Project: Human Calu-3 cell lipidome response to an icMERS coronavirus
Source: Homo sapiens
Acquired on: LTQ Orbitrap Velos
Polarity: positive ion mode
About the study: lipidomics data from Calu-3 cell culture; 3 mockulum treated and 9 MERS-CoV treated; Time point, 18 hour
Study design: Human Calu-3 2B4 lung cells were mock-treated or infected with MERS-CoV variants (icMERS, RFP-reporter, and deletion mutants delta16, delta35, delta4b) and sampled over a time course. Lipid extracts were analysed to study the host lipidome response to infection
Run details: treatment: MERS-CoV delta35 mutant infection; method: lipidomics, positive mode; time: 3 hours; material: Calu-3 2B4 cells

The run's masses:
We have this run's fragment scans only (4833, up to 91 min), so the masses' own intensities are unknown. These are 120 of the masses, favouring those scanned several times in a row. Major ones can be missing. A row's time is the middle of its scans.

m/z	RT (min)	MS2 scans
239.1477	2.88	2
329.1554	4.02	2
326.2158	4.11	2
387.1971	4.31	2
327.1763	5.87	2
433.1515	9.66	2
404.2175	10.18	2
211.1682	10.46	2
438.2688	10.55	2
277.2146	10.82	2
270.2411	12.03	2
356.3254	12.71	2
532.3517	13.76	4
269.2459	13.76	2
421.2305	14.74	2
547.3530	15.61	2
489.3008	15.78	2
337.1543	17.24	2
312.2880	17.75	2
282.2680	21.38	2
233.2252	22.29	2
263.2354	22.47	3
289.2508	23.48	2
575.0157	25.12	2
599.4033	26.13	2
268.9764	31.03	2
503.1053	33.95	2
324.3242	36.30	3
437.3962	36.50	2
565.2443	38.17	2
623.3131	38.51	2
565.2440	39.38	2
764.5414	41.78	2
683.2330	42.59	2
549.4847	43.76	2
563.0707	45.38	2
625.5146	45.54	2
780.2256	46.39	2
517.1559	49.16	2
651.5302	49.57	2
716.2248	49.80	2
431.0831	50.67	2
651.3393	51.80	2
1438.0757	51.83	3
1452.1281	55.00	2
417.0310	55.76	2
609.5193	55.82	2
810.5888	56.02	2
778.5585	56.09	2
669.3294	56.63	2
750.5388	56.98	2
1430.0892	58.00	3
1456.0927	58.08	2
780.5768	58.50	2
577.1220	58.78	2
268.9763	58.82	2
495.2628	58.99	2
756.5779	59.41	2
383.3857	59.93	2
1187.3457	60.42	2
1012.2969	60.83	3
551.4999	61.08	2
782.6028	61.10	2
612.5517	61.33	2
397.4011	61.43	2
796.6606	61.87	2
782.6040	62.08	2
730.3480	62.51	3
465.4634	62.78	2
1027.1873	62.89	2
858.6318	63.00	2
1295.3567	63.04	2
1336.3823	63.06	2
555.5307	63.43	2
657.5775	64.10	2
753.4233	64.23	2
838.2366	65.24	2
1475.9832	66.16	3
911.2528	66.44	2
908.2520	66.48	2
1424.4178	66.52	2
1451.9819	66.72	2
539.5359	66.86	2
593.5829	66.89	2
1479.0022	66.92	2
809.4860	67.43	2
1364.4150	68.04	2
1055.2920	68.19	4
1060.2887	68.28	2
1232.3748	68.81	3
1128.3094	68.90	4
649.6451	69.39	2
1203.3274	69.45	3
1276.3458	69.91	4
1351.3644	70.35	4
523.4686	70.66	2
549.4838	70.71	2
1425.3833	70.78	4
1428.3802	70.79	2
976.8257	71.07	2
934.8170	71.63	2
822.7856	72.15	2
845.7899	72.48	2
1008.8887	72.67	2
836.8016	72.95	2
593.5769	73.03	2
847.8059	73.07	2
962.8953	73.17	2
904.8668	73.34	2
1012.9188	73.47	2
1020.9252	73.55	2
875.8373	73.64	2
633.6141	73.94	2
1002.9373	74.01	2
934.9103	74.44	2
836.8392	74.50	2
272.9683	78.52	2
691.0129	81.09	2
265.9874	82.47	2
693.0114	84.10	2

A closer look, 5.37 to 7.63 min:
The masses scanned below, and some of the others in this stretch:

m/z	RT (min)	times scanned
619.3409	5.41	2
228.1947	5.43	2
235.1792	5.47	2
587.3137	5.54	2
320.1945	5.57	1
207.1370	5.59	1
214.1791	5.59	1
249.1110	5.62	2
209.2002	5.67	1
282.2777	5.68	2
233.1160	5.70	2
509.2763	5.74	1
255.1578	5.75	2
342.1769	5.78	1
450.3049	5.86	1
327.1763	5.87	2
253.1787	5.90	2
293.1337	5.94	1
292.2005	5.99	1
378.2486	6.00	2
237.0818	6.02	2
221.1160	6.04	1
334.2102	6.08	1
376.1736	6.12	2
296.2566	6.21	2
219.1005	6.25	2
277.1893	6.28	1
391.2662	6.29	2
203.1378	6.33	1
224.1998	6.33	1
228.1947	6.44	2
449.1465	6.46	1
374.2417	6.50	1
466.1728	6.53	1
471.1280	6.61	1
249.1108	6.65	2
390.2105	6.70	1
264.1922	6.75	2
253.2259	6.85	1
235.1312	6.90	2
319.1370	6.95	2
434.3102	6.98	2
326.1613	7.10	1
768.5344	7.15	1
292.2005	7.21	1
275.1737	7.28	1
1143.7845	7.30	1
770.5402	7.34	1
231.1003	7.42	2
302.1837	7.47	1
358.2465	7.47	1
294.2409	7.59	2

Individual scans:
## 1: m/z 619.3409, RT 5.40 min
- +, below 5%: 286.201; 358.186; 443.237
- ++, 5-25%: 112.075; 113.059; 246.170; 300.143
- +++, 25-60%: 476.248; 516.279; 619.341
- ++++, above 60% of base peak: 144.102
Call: Fragments with one fitting formula: 144.102 C7H14NO2+, 113.059 C6H9O2+, 112.075 C6H10NO+. Tentative formulas, best first: C29H51N2O12+, score 0.22.

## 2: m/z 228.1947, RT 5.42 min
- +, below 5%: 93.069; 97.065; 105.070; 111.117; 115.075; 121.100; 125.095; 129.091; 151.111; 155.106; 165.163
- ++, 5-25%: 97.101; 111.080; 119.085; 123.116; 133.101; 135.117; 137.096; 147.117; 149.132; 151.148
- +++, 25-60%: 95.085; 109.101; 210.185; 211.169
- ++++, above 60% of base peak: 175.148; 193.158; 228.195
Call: Ion formula C13H26NO2+; adduct and structure open.
Annotated peaks:
95.085 = C7H11+
97.101 = C7H13+
109.101 = C8H13+
111.080 = C7H11O+
119.085 = C9H11+
123.116 = C9H15+
133.101 = C10H13+
135.117 = C10H15+
147.117 = C11H15+
149.132 = C11H17+
151.111 = C10H15O+
151.148 = C11H19+ (loss of C2H7NO2)
165.163 = C12H21+ (loss of CH5NO2)
175.148 = C13H19+ (loss of 2 H2O + NH3)
193.158 = C13H21O+ (loss of H2O + NH3)
210.185 = C13H24NO+ (loss of H2O)
211.169 = C13H23O2+ (loss of NH3)
228.195 = C13H26NO2+ precursor

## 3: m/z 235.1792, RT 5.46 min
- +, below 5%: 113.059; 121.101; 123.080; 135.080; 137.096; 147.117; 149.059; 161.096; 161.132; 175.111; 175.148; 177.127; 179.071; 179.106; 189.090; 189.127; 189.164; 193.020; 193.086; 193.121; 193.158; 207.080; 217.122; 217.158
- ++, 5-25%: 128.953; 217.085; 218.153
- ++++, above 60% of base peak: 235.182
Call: Losses from the precursor: NH3 to 218.153. Fragments with one fitting formula: 161.132 C12H17+, 147.117 C11H15+, 137.096 C9H13O+, 135.080 C9H11O+, 123.080 C8H11O+, 121.101 C9H13+.

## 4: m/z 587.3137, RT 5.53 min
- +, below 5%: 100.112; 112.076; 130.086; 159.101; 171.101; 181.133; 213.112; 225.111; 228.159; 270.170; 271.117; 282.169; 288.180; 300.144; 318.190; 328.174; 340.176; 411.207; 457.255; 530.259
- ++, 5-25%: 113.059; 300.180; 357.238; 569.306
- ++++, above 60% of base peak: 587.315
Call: Losses from the precursor: H2O to 569.306. Tentative formulas, best first: C28H47N2O11+, score 0.72. If C28H47N2O11+: fragments: 569.306 C28H45N2O10+, 530.259 C25H40NO11+, 457.255 C22H37N2O8+, 357.238 C18H33N2O5+, 328.174 C16H26NO6+, 318.190 C15H28NO6+, 300.180 C15H26NO5+, 300.144 C14H22NO6+, 288.180 C14H26NO5+, 282.169 C15H24NO4+, 271.117 C13H19O6+, 270.170 C14H24NO4+, 228.159 C12H22NO3+, 225.111 C12H17O4+, 213.112 C11H17O4+, 181.133 C10H17N2O+, 171.101 C9H15O3+, 159.101 C8H15O3+, 130.086 C6H12NO2+, 113.059 C6H9O2+, 112.076 C6H10NO+, 100.112 C6H14N+.

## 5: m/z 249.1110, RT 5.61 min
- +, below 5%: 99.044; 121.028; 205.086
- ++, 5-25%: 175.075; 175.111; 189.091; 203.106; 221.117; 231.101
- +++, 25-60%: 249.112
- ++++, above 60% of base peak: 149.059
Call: Ion formula C14H17O4+; adduct and structure open.
Annotated peaks:
99.044 = C5H7O2+
149.059 = C9H9O2+
175.075 = C11H11O2+ (loss of C3H6O2)
175.111 = C12H15O+ (loss of C2H2O3)
189.091 = C12H13O2+ (loss of C2H4O2)
203.106 = C13H15O2+ (loss of CH2O2)
221.117 = C13H17O3+ (loss of CO)
231.101 = C14H15O3+ (loss of H2O)
249.112 = C14H17O4+ precursor

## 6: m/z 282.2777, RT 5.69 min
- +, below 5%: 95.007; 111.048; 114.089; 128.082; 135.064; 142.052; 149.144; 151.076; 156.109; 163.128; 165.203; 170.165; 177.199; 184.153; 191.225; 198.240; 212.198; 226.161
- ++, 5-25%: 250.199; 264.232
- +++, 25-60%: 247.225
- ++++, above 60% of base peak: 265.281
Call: Best ion formula, uncertain: C18H36NO+. Much of the strong signal is not assigned to this ion.

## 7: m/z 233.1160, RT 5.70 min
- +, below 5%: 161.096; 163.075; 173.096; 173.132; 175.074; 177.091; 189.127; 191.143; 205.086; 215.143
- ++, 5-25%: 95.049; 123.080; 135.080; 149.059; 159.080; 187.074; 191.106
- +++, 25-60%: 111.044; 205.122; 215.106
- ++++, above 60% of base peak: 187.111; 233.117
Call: Ion C14H17O3+, likely [M+H]+ of C14H16O3; structure open.
Annotated peaks:
95.049 = C6H7O+
111.044 = C6H7O2+
123.080 = C8H11O+
135.080 = C9H11O+ (loss of C5H6O2)
149.059 = C9H9O2+ (loss of C5H8O)
159.080 = C11H11O+ (loss of C3H6O2)
161.096 = C11H13O+ (loss of C3H4O2)
173.096 = C12H13O+ (loss of C2H4O2)
175.074 = C11H11O2+ (loss of C3H6O)
177.091 = C11H13O2+ (loss of C3H4O)
187.111 = C13H15O+ (loss of CH2O2)
191.106 = C12H15O2+ (loss of C2H2O)
205.086 = C12H13O3+ (loss of C2H4)
205.122 = C13H17O2+ (loss of CO)
215.106 = C14H15O2+ (loss of H2O)
233.117 = C14H17O3+ precursor

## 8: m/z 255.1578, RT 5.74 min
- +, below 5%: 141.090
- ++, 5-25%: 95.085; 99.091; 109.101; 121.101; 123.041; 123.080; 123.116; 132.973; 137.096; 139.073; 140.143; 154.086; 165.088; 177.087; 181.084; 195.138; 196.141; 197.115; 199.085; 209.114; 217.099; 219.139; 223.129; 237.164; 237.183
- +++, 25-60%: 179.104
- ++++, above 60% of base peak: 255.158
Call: Best ion formula, uncertain: C14H23O4+. This scan alone may not settle the call.

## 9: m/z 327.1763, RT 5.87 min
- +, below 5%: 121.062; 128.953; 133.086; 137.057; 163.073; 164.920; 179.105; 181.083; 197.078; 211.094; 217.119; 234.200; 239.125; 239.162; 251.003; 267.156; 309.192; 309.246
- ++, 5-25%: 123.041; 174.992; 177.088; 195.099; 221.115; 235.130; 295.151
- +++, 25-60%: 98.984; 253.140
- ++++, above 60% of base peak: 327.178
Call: Losses from the precursor: CH4O to 295.151. Fragments with one fitting formula: 133.086 C6H13O3+.

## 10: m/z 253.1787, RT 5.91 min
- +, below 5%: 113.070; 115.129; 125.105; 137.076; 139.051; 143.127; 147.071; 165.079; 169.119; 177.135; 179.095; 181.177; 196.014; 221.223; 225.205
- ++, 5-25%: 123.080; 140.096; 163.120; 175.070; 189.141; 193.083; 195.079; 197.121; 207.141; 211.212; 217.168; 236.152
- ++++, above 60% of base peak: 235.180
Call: Ion formula C15H25O3+; adduct and structure open. This scan alone may not settle the call. Much of the strong signal is not assigned to this ion.

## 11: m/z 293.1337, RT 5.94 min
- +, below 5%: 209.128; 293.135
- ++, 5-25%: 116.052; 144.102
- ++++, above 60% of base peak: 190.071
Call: Fragments with one fitting formula: 144.102 C7H14NO2+. Tentative formulas, best first: C12H25N2O2S2+, score 0.47.

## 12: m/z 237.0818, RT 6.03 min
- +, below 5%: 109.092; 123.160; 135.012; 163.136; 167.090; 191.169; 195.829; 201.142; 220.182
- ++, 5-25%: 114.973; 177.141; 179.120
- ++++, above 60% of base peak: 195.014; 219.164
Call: Likely inorganic or metal-containing ion. This scan alone may not settle the call.

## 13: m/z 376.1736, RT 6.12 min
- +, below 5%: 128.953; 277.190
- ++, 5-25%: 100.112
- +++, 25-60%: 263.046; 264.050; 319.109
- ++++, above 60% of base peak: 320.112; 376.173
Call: Best ion formula, uncertain: C20H26NO6+. This scan alone may not settle the call.
Annotated peaks:
264.050 = C12H10NO6+
320.112 = C16H18NO6+ (loss of C4H8)
376.173 = C20H26NO6+ precursor

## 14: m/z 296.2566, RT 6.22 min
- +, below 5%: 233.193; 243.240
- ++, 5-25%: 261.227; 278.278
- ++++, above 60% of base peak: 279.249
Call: Ion formula C18H34NO2+; adduct and structure open. This scan alone may not settle the call. Much of the strong signal is not assigned to this ion.

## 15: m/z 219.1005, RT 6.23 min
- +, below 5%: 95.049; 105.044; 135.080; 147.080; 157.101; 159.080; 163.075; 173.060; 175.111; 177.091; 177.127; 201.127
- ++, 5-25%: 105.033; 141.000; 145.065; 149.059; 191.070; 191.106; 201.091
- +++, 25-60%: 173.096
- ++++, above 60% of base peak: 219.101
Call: Ion formula C13H15O3+; adduct and structure open.
Annotated peaks:
105.033 = C7H5O+
135.080 = C9H11O+ (loss of C4H4O2)
145.065 = C10H9O+ (loss of C3H6O2)
147.080 = C10H11O+ (loss of C3H4O2)
149.059 = C9H9O2+ (loss of C4H6O)
163.075 = C10H11O2+ (loss of C3H4O)
173.060 = C11H9O2+ (loss of C2H6O)
173.096 = C12H13O+ (loss of CH2O2)
175.111 = C12H15O+ (loss of CO2)
177.091 = C11H13O2+ (loss of C2H2O)
191.070 = C11H11O3+ (loss of C2H4)
191.106 = C12H15O2+ (loss of CO)
201.091 = C13H13O2+ (loss of H2O)
219.101 = C13H15O3+ precursor

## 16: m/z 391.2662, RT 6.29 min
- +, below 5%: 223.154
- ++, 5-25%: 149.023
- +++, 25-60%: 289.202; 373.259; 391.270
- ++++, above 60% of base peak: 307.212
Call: Ion C21H35N4O3+, likely [M+H]+ of C21H34N4O3; structure open.
Annotated peaks:
149.023 = C8H5O3+
289.202 = C16H25N4O+
307.212 = C16H27N4O2+ (loss of C5H8O)
373.259 = C21H33N4O2+ (loss of H2O)
391.270 = C21H35N4O3+ precursor
Possible structures for C21H34N4O3 [M+H]+ (probability):
CCCCC(=O)Nc1cc(NC(=O)CCCC)c(NC(=O)CCCC)cc1N (in silico): 0.13
CC(C)(C)C(=O)Nc1cc(NC(=O)C(C)(C)C)c(NC(=O)C(C)(C)C)cc1N (in silico): 0.05
none of these: 0.82

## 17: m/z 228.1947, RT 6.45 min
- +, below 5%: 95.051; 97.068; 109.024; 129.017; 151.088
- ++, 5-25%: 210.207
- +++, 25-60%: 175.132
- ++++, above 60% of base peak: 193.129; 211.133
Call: Best ion formula, uncertain: C13H26NO2+. This scan alone may not settle the call. Much of the strong signal is not assigned to this ion.

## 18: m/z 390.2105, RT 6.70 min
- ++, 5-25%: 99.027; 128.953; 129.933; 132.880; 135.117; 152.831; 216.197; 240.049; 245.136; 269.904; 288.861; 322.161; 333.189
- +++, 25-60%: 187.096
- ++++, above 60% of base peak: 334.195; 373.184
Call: Ion formula C18H32NO8+; adduct and structure open. This scan alone may not settle the call.
Annotated peaks:
135.117 = C10H15+
187.096 = C9H15O4+
333.189 = C16H29O7+ (loss of C2H3NO)
373.184 = C18H29O8+ (loss of NH3)

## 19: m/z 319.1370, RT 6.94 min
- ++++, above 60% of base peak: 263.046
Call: Best ion formula, uncertain: C14H23O8+. This ion alone may not settle the call.

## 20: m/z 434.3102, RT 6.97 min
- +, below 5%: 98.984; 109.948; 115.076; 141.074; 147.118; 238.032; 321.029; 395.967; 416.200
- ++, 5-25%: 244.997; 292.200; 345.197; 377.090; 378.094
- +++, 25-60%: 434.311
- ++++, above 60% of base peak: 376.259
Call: Ion C23H40N5O3+, likely [M+H]+ of C23H39N5O3; structure open. This scan alone may not settle the call.
Annotated peaks:
292.200 = C16H26N3O2+
376.259 = C21H34N3O3+ (loss of C2H6N2)
434.311 = C23H40N5O3+ precursor

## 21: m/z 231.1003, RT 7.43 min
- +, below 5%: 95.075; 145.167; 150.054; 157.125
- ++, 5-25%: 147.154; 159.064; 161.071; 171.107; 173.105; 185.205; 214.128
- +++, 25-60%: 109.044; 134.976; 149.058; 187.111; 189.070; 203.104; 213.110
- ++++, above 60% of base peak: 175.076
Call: Best ion formula, uncertain: C14H15O3+. Much of the strong signal is not assigned to this ion.

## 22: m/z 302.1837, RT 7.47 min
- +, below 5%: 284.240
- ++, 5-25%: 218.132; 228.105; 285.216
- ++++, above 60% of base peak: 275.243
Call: Best ion formula, uncertain: C17H24N3O2+. This scan alone may not settle the call. Much of the strong signal is not assigned to this ion.

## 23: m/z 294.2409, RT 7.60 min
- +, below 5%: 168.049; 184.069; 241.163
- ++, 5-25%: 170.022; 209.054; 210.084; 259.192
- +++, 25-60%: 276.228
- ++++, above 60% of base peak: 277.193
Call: Ion formula C18H32NO2+; adduct and structure open. This scan alone may not settle the call. Much of the strong signal is not assigned to this ion.

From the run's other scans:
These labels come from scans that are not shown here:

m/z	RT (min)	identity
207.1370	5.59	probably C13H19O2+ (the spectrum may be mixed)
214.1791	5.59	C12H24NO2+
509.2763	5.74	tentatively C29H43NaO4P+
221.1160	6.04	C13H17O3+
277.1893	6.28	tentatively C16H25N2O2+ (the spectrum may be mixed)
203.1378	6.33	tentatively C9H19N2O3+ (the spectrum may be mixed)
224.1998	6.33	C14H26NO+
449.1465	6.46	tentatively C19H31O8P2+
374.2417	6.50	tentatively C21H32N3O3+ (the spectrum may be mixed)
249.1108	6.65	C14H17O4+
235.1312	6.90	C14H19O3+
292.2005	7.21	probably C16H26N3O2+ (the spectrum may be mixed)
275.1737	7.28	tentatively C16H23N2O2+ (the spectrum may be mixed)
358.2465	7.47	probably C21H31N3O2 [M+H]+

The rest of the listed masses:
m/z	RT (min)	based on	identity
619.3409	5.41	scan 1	no label
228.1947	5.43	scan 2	C13H26NO2+
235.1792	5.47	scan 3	no label
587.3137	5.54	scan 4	no label
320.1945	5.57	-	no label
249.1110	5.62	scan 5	C14H17O4+
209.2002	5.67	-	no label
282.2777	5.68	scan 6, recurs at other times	tentatively C18H36NO+ (the spectrum may be mixed) (perhaps background, or a peak's tail)
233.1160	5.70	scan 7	probably C14H16O3 [M+H]+
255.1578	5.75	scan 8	tentatively C14H23O4+
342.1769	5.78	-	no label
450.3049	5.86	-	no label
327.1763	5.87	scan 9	no label
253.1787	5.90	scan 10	probably C15H25O3+ (the spectrum may be mixed)
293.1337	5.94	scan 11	no label
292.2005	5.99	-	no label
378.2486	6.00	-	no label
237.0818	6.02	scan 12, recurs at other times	probably an inorganic or metal-containing ion (perhaps background, or a peak's tail)
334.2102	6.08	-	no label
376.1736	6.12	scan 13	tentatively C20H26NO6+
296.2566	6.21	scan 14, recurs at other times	probably C18H34NO2+ (the spectrum may be mixed) (perhaps background, or a peak's tail)
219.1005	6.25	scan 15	C13H15O3+
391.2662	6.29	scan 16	probably C21H34N4O3 [M+H]+
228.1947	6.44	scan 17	tentatively C13H26NO2+ (the spectrum may be mixed)
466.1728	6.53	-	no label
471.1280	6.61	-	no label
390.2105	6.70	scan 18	probably C18H32NO8+
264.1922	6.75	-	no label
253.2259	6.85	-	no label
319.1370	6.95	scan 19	tentatively C14H23O8+
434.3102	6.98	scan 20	probably C23H39N5O3 [M+H]+
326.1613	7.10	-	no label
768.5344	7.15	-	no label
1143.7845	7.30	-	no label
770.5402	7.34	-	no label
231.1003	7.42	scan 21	tentatively C14H15O3+ (the spectrum may be mixed)
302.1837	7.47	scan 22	tentatively C17H24N3O2+ (the spectrum may be mixed)
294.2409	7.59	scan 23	probably C18H32NO2+ (the spectrum may be mixed)